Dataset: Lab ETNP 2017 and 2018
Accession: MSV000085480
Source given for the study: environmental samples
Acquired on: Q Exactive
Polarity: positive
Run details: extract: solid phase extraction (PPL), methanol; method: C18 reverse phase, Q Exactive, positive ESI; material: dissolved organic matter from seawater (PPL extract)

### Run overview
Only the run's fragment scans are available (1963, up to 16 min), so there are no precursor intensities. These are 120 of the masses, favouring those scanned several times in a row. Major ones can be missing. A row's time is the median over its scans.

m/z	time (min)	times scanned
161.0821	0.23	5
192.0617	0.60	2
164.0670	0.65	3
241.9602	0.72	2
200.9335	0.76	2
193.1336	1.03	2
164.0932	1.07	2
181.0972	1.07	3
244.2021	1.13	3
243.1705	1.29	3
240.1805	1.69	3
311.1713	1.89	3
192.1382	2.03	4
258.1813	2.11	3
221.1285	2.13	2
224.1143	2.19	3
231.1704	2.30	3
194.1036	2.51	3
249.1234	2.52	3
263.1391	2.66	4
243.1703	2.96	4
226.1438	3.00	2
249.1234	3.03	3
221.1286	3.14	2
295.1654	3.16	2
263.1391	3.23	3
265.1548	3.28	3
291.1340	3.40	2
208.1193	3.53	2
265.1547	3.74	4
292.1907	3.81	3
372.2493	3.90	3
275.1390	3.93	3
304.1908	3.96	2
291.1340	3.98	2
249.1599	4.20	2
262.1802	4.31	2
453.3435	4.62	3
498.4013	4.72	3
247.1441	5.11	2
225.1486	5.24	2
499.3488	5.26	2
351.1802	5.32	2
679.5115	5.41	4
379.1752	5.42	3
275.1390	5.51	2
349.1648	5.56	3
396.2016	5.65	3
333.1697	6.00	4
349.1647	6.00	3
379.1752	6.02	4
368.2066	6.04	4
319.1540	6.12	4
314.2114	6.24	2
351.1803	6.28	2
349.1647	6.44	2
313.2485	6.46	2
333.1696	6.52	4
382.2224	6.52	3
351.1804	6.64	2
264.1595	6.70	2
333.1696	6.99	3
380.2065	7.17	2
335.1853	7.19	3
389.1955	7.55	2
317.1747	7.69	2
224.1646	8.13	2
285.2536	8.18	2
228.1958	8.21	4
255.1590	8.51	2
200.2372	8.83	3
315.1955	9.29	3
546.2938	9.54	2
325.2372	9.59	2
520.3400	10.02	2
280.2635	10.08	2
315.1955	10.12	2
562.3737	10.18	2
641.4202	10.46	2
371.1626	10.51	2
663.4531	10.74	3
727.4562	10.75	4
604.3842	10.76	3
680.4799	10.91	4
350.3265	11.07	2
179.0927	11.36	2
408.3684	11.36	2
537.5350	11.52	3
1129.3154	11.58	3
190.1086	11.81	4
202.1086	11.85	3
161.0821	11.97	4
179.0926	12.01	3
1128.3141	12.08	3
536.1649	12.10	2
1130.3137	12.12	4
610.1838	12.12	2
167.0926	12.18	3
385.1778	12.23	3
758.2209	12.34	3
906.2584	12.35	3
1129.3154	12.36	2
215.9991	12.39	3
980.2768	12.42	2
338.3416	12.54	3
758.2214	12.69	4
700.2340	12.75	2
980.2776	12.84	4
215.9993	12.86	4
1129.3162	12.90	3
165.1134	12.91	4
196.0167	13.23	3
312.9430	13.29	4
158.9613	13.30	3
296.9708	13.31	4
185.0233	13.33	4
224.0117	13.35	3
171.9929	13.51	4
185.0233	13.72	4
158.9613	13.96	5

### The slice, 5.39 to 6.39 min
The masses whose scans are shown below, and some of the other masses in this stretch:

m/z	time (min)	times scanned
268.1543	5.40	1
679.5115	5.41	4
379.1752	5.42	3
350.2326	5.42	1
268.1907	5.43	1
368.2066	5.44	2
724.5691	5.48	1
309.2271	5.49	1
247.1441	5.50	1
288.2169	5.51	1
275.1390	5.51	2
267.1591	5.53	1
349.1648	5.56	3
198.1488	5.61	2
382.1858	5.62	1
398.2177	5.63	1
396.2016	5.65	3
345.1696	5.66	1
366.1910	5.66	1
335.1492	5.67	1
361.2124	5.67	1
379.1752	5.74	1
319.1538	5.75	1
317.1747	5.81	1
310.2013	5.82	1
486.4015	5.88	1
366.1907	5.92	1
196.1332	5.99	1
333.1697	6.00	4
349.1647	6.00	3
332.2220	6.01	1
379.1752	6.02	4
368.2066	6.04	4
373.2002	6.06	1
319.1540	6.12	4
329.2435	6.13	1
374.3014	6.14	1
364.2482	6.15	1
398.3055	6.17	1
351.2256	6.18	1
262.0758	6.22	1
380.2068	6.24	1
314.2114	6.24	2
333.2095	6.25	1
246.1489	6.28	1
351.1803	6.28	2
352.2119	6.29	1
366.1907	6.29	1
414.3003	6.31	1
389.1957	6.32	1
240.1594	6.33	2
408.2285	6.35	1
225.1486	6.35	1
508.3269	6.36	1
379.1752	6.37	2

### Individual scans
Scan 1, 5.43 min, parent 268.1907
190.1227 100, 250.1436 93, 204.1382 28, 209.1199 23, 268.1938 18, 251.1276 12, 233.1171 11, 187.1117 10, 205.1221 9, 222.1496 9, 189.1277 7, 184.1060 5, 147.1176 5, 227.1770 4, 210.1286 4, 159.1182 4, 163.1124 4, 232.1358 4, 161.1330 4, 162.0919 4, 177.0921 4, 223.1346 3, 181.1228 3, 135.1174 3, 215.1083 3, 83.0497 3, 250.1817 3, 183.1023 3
Best ion formula, uncertain: C15H26NO3+.

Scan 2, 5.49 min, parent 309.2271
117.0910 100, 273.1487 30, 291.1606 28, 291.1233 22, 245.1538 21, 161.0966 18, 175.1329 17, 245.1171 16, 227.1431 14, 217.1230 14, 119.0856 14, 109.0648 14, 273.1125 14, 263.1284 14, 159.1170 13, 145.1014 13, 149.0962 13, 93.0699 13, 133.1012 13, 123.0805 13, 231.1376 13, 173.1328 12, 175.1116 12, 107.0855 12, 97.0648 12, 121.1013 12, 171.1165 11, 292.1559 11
Best ion formula, uncertain: C15H33O6+.
Possible structures for C15H32O6 [M+H]+ (probability):
  PPG (5), CC(O)COC(C)COC(C)COC(C)COC(C)CO, p=13%
  2-[2-(2-hydroxypropoxy)propoxy]-7-methyloctane-1,5,7-triol, CC(O)COC(C)COC(CO)CCC(O)CC(C)(C)O, p=4%
  not listed, p=83%
Peaks:
  m/z 175.1329 C9H19O3+
  m/z 161.0966 C11H13O+
  m/z 159.1170 C12H15+
  m/z 149.0962 C10H13O+
  m/z 145.1014 C11H13+
  m/z 133.1012 C10H13+
  m/z 123.0805 C8H11O+
  m/z 121.1013 C9H13+
  m/z 119.0856 C9H11+
  m/z 117.0910 C6H13O2+
  m/z 109.0648 C7H9O+
  m/z 107.0855 C8H11+
  m/z 97.0648 C6H9O+
  m/z 93.0699 C7H9+

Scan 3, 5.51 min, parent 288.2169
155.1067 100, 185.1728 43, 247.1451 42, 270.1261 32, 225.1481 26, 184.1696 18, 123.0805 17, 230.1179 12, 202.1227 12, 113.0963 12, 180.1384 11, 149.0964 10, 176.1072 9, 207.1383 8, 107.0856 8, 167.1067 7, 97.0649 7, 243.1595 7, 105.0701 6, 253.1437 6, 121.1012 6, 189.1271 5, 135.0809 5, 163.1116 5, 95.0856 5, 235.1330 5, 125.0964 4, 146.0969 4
Best ion formula, uncertain: C15H30NO4+.
Peaks:
  m/z 243.1595 C13H23O4+ loss of C2H7N
  m/z 225.1481 C13H21O3+
  m/z 207.1383 C13H19O2+
  m/z 189.1271 C13H17O+
  m/z 184.1696 C11H22NO+
  m/z 155.1067 C9H15O2+
  m/z 149.0964 C10H13O+
  m/z 135.0809 C9H11O+
  m/z 125.0964 C8H13O+
  m/z 123.0805 C8H11O+
  m/z 121.1012 C9H13+
  m/z 113.0963 C7H13O+
  m/z 107.0856 C8H11+
  m/z 105.0701 C8H9+
  m/z 97.0649 C6H9O+
  m/z 95.0856 C7H11+

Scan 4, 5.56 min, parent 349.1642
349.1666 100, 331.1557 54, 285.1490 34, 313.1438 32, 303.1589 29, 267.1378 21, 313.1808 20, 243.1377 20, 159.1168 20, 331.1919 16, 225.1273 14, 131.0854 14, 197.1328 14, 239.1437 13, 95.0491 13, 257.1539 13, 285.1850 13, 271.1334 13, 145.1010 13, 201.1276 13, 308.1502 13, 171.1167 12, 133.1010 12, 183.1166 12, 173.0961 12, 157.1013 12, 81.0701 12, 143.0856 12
Ion C19H25O6+, likely [M+H]+ of C19H24O6; structure open.
Possible structures for C19H24O6 [M+H]+ (probability):
  Abybetaomicin H, CC1CC(C)C(=O)C2=C3OC4C(C)CC3(OC2=O)C(CCC1=O)C4O, p=5%
  Abyssomicin I, CC1CCC(=O)C2=C3OC4(C)C(C)CC3(OC2=O)C(C=CC1O)C4O, p=5%
  Eurycomalactone, CC1=CC(=O)C(O)C2(C)C1CC(=O)C1(C)C3C(=O)OC(C3C)C(O)C12, p=5%
  not listed, p=85%
Peaks:
  m/z 349.1666 C19H25O6+ (precursor)
  m/z 313.1438 C19H21O4+ loss of 2 H2O
  m/z 303.1589 C18H23O4+ loss of CH2O2
  m/z 285.1490 C18H21O3+ loss of CH2O2 + H2O
  m/z 271.1334 C17H19O3+ loss of C2H6O3
  m/z 267.1378 C18H19O2+
  m/z 257.1539 C17H21O2+ loss of C2H4O4
  m/z 243.1377 C16H19O2+
  m/z 239.1437 C17H19O+
  m/z 225.1273 C16H17O+
  m/z 201.1276 C14H17O+
  m/z 197.1328 C15H17+
  m/z 183.1166 C14H15+
  m/z 173.0961 C12H13O+
  m/z 171.1167 C13H15+
  m/z 159.1168 C12H15+
  m/z 157.1013 C12H13+
  m/z 145.1010 C11H13+
  m/z 143.0856 C11H11+
  m/z 133.1010 C10H13+
  m/z 131.0854 C10H11+
  m/z 95.0491 C6H7O+
  m/z 81.0701 C6H9+

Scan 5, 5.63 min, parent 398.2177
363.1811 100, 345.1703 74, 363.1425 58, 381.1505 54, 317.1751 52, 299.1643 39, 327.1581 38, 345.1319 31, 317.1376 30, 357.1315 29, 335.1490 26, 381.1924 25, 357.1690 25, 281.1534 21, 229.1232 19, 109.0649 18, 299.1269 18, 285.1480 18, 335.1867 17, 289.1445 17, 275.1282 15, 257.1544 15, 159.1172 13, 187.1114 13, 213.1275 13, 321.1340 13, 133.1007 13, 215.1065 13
Best ion formula, uncertain: C20H32NO7+. This scan alone may not settle the call.
Possible structures for C20H28O7 [M+NH4]+ (probability):
  Chaparrin, CC1=CC(O)C(O)C2(C)C1CC1OC(=O)CC3C(C)C(O)C4(O)OCC13C42, p=8%
  11-dehydroklaineanone, CC1=CC(=O)C(O)C2(C)C1CC1OC(=O)CC3(O)C(C)C(O)C(O)C2C13C, p=4%
  not listed, p=88%
Peaks:
  m/z 363.1811 C20H27O6+ loss of H2O + NH3
  m/z 345.1703 C20H25O5+ loss of 2 H2O + NH3
  m/z 335.1490 C18H23O6+
  m/z 321.1340 C17H21O6+
  m/z 317.1751 C19H25O4+
  m/z 317.1376 C18H21O5+
  m/z 299.1643 C19H23O3+
  m/z 289.1445 C17H21O4+
  m/z 285.1480 C18H21O3+
  m/z 281.1534 C19H21O2+
  m/z 257.1544 C17H21O2+
  m/z 215.1065 C14H15O2+
  m/z 213.1275 C15H17O+
  m/z 187.1114 C13H15O+
  m/z 159.1172 C12H15+
  m/z 133.1007 C10H13+
  m/z 109.0649 C7H9O+

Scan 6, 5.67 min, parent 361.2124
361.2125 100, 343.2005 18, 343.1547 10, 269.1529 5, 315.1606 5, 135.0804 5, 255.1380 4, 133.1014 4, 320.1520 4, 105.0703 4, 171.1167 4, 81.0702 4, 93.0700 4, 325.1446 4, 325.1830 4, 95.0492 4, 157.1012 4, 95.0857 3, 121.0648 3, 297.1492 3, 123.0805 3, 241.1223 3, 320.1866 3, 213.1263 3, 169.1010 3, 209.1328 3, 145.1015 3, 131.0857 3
Ion formula C20H29N2O4+; adduct and structure open. This scan alone may not settle the call.
Peaks:
  m/z 361.2125 C20H29N2O4+ (precursor)
  m/z 320.1866 C18H26NO4+ loss of C2H3N
  m/z 297.1492 C19H21O3+
  m/z 269.1529 C18H21O2+ loss of C2H8N2O2
  m/z 255.1380 C17H19O2+
  m/z 241.1223 C16H17O2+
  m/z 209.1328 C16H17+
  m/z 171.1167 C13H15+
  m/z 169.1010 C13H13+
  m/z 157.1012 C12H13+
  m/z 145.1015 C11H13+
  m/z 135.0804 C9H11O+
  m/z 133.1014 C10H13+
  m/z 131.0857 C10H11+
  m/z 123.0805 C8H11O+
  m/z 121.0648 C8H9O+
  m/z 105.0703 C8H9+
  m/z 95.0857 C7H11+
  m/z 95.0492 C6H7O+
  m/z 93.0700 C7H9+
  m/z 81.0702 C6H9+

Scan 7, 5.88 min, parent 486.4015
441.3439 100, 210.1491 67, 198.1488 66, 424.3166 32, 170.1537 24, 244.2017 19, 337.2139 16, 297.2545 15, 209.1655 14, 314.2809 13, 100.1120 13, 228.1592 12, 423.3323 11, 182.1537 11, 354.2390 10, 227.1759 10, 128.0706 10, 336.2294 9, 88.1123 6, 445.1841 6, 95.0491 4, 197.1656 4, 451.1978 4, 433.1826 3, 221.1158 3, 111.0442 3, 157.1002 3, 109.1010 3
Best ion formula, uncertain: C25H52N5O4+.
Peaks:
  m/z 441.3439 C23H45N4O4+ loss of C2H7N
  m/z 423.3323 C23H43N4O3+
  m/z 314.2809 C17H36N3O2+
  m/z 297.2545 C17H33N2O2+
  m/z 244.2017 C12H26N3O2+
  m/z 228.1592 C12H22NO3+
  m/z 227.1759 C12H23N2O2+
  m/z 210.1491 C12H20NO2+
  m/z 209.1655 C12H21N2O+
  m/z 198.1488 C11H20NO2+
  m/z 182.1537 C11H20NO+
  m/z 170.1537 C10H20NO+
  m/z 128.0706 C6H10NO2+
  m/z 100.1120 C6H14N+
  m/z 88.1123 C5H14N+

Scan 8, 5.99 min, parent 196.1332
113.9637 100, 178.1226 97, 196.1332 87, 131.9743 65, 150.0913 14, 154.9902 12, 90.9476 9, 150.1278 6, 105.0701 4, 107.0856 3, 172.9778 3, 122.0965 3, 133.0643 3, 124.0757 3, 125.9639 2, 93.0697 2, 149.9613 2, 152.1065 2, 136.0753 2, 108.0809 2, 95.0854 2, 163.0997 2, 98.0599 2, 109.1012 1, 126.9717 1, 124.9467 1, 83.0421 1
Ion formula C11H18NO2+; adduct and structure open.

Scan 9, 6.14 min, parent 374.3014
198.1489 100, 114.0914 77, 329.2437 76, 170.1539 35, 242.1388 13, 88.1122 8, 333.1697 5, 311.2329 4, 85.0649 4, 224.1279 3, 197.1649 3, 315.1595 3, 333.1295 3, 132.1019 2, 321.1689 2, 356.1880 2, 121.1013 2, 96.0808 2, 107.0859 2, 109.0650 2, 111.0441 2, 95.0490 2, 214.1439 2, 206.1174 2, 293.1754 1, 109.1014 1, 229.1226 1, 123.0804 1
Best ion formula, uncertain: C19H40N3O4+.
Peaks:
  m/z 329.2437 C17H33N2O4+ loss of C2H7N
  m/z 311.2329 C17H31N2O3+
  m/z 198.1489 C11H20NO2+
  m/z 170.1539 C10H20NO+
  m/z 114.0914 C6H12NO+
  m/z 88.1122 C5H14N+

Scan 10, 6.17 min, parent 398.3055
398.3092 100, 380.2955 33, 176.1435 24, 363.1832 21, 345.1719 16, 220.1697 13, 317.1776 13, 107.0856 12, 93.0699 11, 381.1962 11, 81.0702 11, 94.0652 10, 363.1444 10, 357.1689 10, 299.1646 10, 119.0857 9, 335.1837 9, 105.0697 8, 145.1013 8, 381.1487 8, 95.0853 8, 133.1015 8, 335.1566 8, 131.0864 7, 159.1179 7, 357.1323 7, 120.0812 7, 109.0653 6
Mass differences fit H2O to 380.2955. Fragments with one fitting formula: 145.1013 C11H13+, 133.1015 C10H13+, 120.0812 C8H10N+, 119.0857 C9H11+, 109.0653 C7H9O+, 107.0856 C8H11+, 105.0697 C8H9+, 95.0853 C7H11+, 94.0652 C6H8N+, 93.0699 C7H9+, 81.0702 C6H9+. Often a marker: 120.0812 (phenylalanine immonium); isomers are possible. No confident formula. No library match.

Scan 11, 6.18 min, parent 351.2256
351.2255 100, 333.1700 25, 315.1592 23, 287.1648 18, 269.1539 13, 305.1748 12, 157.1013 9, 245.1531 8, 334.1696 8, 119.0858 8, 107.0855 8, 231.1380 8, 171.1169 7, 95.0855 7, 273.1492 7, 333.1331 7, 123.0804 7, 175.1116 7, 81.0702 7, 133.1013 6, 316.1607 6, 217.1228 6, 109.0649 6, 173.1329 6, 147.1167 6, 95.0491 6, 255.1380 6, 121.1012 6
Ion C17H32N2NaO4+, likely [M+Na]+ of C17H32N2O4; structure open. Likely class: Fatty Acyls. Another ion of the same compound would help confirm this.
Peaks:
  m/z 351.2255 C17H32N2NaO4+ (precursor)
  m/z 245.1531 C16H21O2+
  m/z 231.1380 C15H19O2+
  m/z 217.1228 C14H17O2+
  m/z 175.1116 C12H15O+
  m/z 173.1329 C13H17+
  m/z 171.1169 C13H15+
  m/z 157.1013 C12H13+
  m/z 147.1167 C11H15+
  m/z 133.1013 C10H13+
  m/z 123.0804 C8H11O+
  m/z 121.1012 C9H13+
  m/z 119.0858 C9H11+
  m/z 109.0649 C7H9O+
  m/z 107.0855 C8H11+
  m/z 95.0855 C7H11+
  m/z 95.0491 C6H7O+
  m/z 81.0702 C6H9+

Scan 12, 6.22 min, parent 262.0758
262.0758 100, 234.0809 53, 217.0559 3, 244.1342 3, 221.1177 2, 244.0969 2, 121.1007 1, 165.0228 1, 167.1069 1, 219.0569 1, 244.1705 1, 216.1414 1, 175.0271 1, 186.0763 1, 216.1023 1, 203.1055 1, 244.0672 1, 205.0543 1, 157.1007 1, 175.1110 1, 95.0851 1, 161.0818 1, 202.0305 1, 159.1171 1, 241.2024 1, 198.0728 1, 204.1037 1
Mass differences fit CO to 234.0809. No confident formula. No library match.

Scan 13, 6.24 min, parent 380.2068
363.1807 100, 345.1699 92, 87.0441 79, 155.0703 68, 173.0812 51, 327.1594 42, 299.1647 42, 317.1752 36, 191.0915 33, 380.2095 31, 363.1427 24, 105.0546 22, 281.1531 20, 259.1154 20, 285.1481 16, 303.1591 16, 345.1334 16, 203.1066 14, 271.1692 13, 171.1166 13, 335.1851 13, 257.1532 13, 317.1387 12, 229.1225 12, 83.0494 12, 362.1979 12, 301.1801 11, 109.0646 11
Ion formula C20H30NO6+; adduct and structure open.
Peaks:
  m/z 380.2095 C20H30NO6+ (precursor)
  m/z 363.1807 C20H27O6+ loss of NH3
  m/z 345.1699 C20H25O5+ loss of H2O + NH3
  m/z 335.1851 C19H27O5+ loss of CH3NO
  m/z 327.1594 C20H23O4+ loss of 2 H2O + NH3
  m/z 317.1752 C19H25O4+ loss of CH5NO2
  m/z 317.1387 C18H21O5+
  m/z 303.1591 C18H23O4+ loss of C2H7NO2
  m/z 301.1801 C19H25O3+ loss of CH5NO3
  m/z 299.1647 C19H23O3+
  m/z 285.1481 C18H21O3+
  m/z 281.1531 C19H21O2+
  m/z 271.1692 C18H23O2+
  m/z 257.1532 C17H21O2+
  m/z 229.1225 C15H17O2+
  m/z 203.1066 C13H15O2+
  m/z 191.0915 C8H15O5+
  m/z 173.0812 C8H13O4+
  m/z 171.1166 C13H15+
  m/z 155.0703 C8H11O3+
  m/z 109.0646 C7H9O+
  m/z 105.0546 C4H9O3+
  m/z 87.0441 C4H7O2+
  m/z 83.0494 C5H7O+

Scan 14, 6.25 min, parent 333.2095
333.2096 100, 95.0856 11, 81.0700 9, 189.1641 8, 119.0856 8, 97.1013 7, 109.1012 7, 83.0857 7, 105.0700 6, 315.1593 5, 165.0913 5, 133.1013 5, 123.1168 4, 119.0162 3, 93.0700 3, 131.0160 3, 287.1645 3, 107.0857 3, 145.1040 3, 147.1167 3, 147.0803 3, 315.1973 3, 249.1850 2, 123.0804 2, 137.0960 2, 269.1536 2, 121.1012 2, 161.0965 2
Ion C17H33O4S+; neutral C17H32O4S, RDBE 2; structure open.
Peaks:
  m/z 333.2096 C17H33O4S+ (precursor)
  m/z 249.1850 C16H25O2+
  m/z 189.1641 C14H21+
  m/z 165.0913 C10H13O2+
  m/z 161.0965 C11H13O+
  m/z 147.1167 C11H15+
  m/z 147.0803 C10H11O+
  m/z 145.1040 C8H17S+
  m/z 137.0960 C9H13O+
  m/z 133.1013 C10H13+
  m/z 131.0160 C5H7O2S+
  m/z 123.1168 C9H15+
  m/z 123.0804 C8H11O+
  m/z 121.1012 C9H13+
  m/z 119.0856 C9H11+
  m/z 119.0162 C4H7O2S+
  m/z 109.1012 C8H13+
  m/z 107.0857 C8H11+
  m/z 105.0700 C8H9+
  m/z 97.1013 C7H13+
  m/z 95.0856 C7H11+
  m/z 93.0700 C7H9+
  m/z 83.0857 C6H11+
  m/z 81.0700 C6H9+

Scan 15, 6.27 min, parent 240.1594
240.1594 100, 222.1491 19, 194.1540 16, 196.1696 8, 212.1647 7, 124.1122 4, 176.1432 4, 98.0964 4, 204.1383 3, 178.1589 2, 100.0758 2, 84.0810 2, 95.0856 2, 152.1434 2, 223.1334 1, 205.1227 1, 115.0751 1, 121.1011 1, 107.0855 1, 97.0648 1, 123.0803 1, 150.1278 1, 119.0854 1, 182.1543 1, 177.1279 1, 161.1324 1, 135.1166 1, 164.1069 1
Ion formula C13H22NO3+; adduct and structure open.
Peaks:
  m/z 240.1594 C13H22NO3+ (precursor)
  m/z 223.1334 C13H19O3+ loss of NH3
  m/z 222.1491 C13H20NO2+ loss of H2O
  m/z 212.1647 C12H22NO2+ loss of CO
  m/z 205.1227 C13H17O2+ loss of H2O + NH3
  m/z 204.1383 C13H18NO+ loss of 2 H2O
  m/z 196.1696 C12H22NO+ loss of CO2
  m/z 194.1540 C12H20NO+ loss of CH2O2
  m/z 178.1589 C12H20N+ loss of CH2O3
  m/z 176.1432 C12H18N+ loss of CH2O2 + H2O
  m/z 152.1434 C10H18N+ loss of C3H4O3
  m/z 124.1122 C8H14N+
  m/z 123.0803 C8H11O+
  m/z 121.1011 C9H13+
  m/z 115.0751 C6H11O2+
  m/z 107.0855 C8H11+
  m/z 100.0758 C5H10NO+
  m/z 98.0964 C6H12N+
  m/z 97.0648 C6H9O+
  m/z 95.0856 C7H11+
  m/z 84.0810 C5H10N+

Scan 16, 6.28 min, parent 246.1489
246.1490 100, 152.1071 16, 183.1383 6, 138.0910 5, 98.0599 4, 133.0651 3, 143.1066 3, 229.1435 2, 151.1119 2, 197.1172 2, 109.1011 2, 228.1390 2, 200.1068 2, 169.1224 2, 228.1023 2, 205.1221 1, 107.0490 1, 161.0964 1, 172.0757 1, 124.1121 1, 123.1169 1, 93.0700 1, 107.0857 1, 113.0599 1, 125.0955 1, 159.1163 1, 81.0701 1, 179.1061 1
Ion formula C15H20NO2+; adduct and structure open.
Peaks:
  m/z 246.1490 C15H20NO2+ (precursor)
  m/z 228.1390 C15H18NO+ loss of H2O
  m/z 205.1221 C13H17O2+ loss of C2H3N
  m/z 200.1068 C13H14NO+ loss of C2H6O
  m/z 179.1061 C11H15O2+ loss of C4H5N
  m/z 172.0757 C11H10NO+ loss of C4H10O
  m/z 169.1224 C10H17O2+ loss of C5H3N
  m/z 161.0964 C11H13O+ loss of C4H7NO
  m/z 159.1163 C12H15+ loss of C3H5NO2
  m/z 152.1071 C9H14NO+ loss of C6H6O
  m/z 151.1119 C10H15O+ loss of C5H5NO
  m/z 143.1066 C8H15O2+
  m/z 138.0910 C8H12NO+
  m/z 133.0651 C9H9O+
  m/z 125.0955 C8H13O+
  m/z 124.1121 C8H14N+
  m/z 123.1169 C9H15+
  m/z 113.0599 C6H9O2+
  m/z 109.1011 C8H13+
  m/z 107.0857 C8H11+
  m/z 107.0490 C7H7O+
  m/z 98.0599 C5H8NO+
  m/z 93.0700 C7H9+
  m/z 81.0701 C6H9+

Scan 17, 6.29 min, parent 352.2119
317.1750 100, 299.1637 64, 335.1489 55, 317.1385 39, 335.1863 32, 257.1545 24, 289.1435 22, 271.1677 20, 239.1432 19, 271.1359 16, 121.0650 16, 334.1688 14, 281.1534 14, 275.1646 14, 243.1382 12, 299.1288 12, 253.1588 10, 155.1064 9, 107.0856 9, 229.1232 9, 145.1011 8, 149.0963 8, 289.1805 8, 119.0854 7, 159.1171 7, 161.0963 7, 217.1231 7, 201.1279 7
Ion C19H30NO5+, likely [M+NH4]+ of C19H26O5; structure open.
Peaks:
  m/z 335.1863 C19H27O5+ loss of NH3
  m/z 317.1750 C19H25O4+ loss of H2O + NH3
  m/z 299.1637 C19H23O3+ loss of 2 H2O + NH3
  m/z 289.1805 C18H25O3+ loss of CH5NO2
  m/z 289.1435 C17H21O4+
  m/z 281.1534 C19H21O2+
  m/z 275.1646 C17H23O3+ loss of C2H7NO2
  m/z 257.1545 C17H21O2+
  m/z 253.1588 C18H21O+
  m/z 243.1382 C16H19O2+
  m/z 239.1432 C17H19O+
  m/z 217.1231 C14H17O2+
  m/z 201.1279 C14H17O+
  m/z 161.0963 C11H13O+
  m/z 159.1171 C12H15+
  m/z 155.1064 C9H15O2+
  m/z 149.0963 C10H13O+
  m/z 145.1011 C11H13+
  m/z 121.0650 C8H9O+
  m/z 119.0854 C9H11+
  m/z 107.0856 C8H11+

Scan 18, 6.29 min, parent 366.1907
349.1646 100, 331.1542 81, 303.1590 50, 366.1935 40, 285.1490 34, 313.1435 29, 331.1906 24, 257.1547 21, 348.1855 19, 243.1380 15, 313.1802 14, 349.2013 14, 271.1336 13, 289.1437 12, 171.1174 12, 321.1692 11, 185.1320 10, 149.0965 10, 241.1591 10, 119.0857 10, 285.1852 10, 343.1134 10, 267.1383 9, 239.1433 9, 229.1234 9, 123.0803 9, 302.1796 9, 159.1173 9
Ion C19H28NO6+, likely [M+NH4]+ of C19H24O6; structure open.
Peaks:
  m/z 366.1935 C19H28NO6+ (precursor)
  m/z 349.1646 C19H25O6+ loss of NH3
  m/z 331.1542 C19H23O5+ loss of H2O + NH3
  m/z 321.1692 C18H25O5+ loss of CH3NO
  m/z 313.1435 C19H21O4+ loss of 2 H2O + NH3
  m/z 303.1590 C18H23O4+ loss of CH5NO2
  m/z 289.1437 C17H21O4+ loss of C2H7NO2
  m/z 285.1490 C18H21O3+
  m/z 271.1336 C17H19O3+
  m/z 267.1383 C18H19O2+
  m/z 257.1547 C17H21O2+
  m/z 243.1380 C16H19O2+
  m/z 241.1591 C17H21O+
  m/z 239.1433 C17H19O+
  m/z 229.1234 C15H17O2+
  m/z 185.1320 C14H17+
  m/z 171.1174 C13H15+
  m/z 159.1173 C12H15+
  m/z 149.0965 C10H13O+
  m/z 123.0803 C8H11O+
  m/z 119.0857 C9H11+

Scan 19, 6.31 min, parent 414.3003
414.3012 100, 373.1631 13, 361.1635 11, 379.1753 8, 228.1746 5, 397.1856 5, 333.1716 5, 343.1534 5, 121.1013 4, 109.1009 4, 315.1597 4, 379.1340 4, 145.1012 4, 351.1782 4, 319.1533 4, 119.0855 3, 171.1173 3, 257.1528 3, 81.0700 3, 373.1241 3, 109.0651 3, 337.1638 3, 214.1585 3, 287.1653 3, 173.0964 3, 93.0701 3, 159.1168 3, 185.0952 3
Best ion formula, uncertain: C26H40NO3+.

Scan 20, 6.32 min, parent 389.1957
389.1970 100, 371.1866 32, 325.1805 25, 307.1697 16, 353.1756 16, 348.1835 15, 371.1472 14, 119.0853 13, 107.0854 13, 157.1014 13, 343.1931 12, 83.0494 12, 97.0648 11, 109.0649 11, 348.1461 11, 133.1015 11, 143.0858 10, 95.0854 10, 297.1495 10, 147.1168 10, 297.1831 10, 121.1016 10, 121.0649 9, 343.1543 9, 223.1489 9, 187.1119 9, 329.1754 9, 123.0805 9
Ion formula C22H29O6+; adduct and structure open.
Peaks:
  m/z 389.1970 C22H29O6+ (precursor)
  m/z 371.1866 C22H27O5+ loss of H2O
  m/z 353.1756 C22H25O4+ loss of 2 H2O
  m/z 343.1543 C20H23O5+ loss of C2H6O
  m/z 329.1754 C20H25O4+ loss of C2H4O2
  m/z 325.1805 C21H25O3+ loss of CH2O2 + H2O
  m/z 307.1697 C21H23O2+
  m/z 297.1495 C19H21O3+ loss of C3H8O3
  m/z 223.1489 C17H19+
  m/z 187.1119 C13H15O+
  m/z 157.1014 C12H13+
  m/z 147.1168 C11H15+
  m/z 143.0858 C11H11+
  m/z 133.1015 C10H13+
  m/z 123.0805 C8H11O+
  m/z 121.1016 C9H13+
  m/z 121.0649 C8H9O+
  m/z 119.0853 C9H11+
  m/z 109.0649 C7H9O+
  m/z 107.0854 C8H11+
  m/z 97.0648 C6H9O+
  m/z 95.0854 C7H11+
  m/z 83.0494 C5H7O+

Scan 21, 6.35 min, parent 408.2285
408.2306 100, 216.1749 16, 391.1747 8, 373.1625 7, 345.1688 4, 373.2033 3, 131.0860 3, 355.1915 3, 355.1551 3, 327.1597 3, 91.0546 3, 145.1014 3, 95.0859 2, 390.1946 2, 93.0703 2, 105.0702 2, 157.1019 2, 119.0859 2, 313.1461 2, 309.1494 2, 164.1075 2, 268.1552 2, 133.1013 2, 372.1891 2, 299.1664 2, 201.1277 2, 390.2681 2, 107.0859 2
Fragments with one fitting formula: 164.1075 C10H14NO+, 145.1014 C11H13+, 133.1013 C10H13+, 131.0860 C10H11+, 119.0859 C9H11+, 107.0859 C8H11+, 105.0702 C8H9+, 95.0859 C7H11+, 93.0703 C7H9+, 91.0546 C7H7+. Often a marker: 91.0546 (benzyl or tropylium); isomers are possible. No confident formula. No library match.

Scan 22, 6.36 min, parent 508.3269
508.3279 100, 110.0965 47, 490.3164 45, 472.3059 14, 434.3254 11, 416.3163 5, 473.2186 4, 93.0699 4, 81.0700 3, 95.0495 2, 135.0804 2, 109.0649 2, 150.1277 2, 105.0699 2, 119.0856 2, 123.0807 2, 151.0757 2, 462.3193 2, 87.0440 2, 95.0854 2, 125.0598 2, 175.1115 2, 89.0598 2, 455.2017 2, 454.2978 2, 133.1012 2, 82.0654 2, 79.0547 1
Ion formula C28H46NO7+; adduct and structure open.
Peaks:
  m/z 508.3279 C28H46NO7+ (precursor)
  m/z 490.3164 C28H44NO6+ loss of H2O
  m/z 472.3059 C28H42NO5+ loss of 2 H2O
  m/z 434.3254 C26H44NO4+ loss of C2H2O3
  m/z 416.3163 C26H42NO3+ loss of C2H4O4
  m/z 151.0757 C9H11O2+
  m/z 150.1277 C10H16N+
  m/z 135.0804 C9H11O+
  m/z 123.0807 C8H11O+
  m/z 119.0856 C9H11+
  m/z 110.0965 C7H12N+
  m/z 109.0649 C7H9O+
  m/z 105.0699 C8H9+
  m/z 95.0495 C6H7O+
  m/z 93.0699 C7H9+
  m/z 81.0700 C6H9+

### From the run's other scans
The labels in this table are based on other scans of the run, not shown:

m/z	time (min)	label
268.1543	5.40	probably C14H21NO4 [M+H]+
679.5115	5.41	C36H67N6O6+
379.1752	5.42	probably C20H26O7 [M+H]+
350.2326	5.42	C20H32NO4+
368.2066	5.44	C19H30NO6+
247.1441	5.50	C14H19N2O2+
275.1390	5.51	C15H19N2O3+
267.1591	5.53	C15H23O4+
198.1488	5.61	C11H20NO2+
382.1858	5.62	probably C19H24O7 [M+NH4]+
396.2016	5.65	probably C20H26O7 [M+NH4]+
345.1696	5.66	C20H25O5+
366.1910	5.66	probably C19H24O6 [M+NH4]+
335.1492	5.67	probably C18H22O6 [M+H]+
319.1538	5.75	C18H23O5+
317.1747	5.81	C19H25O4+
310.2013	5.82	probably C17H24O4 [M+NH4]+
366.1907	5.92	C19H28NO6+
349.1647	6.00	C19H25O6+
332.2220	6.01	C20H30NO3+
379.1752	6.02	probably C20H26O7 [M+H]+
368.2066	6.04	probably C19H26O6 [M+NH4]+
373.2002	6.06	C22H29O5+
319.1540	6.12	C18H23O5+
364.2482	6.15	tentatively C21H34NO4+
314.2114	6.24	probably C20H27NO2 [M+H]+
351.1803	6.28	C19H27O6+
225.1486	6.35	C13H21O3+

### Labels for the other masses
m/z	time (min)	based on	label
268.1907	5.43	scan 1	tentatively C15H26NO3+
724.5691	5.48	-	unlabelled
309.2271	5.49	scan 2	tentatively C15H33O6+
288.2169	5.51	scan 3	tentatively C15H30NO4+
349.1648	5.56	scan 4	probably C19H24O6 [M+H]+
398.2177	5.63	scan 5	tentatively C20H32NO7+
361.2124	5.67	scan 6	probably C20H29N2O4+
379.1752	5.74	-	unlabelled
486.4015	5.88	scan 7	tentatively C25H52N5O4+
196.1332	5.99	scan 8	probably C11H18NO2+
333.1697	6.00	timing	probably [M+H-H2O]+ of the molecule that gives 368.2066 (C19H26O6)
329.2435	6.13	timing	probably [M+H]+ of the molecule that gives 351.2256 (C17H32N2O4)
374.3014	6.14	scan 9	tentatively C19H40N3O4+
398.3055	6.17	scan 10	unlabelled
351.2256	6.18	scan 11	probably C17H32N2O4 [M+Na]+
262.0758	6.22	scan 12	unlabelled
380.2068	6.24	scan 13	C20H30NO6+
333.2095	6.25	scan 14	C17H33O4S+
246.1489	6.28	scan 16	C15H20NO2+
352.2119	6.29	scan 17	probably C19H26O5 [M+NH4]+
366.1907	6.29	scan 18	probably C19H24O6 [M+NH4]+
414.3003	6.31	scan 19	tentatively C26H40NO3+
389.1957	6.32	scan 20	C22H29O6+
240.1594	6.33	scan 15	C13H22NO3+
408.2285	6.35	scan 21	unlabelled
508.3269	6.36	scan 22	C28H46NO7+
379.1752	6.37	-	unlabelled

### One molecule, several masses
- At 6.04 min, 2 masses probably come from one molecule, C19H26O6: 368.2066 [M+NH4]+ and 333.1697 [M+H-H2O]+.
- At 6.18 min, 2 masses probably come from one molecule, C17H32N2O4: 351.2256 [M+Na]+ and 329.2435 [M+H]+.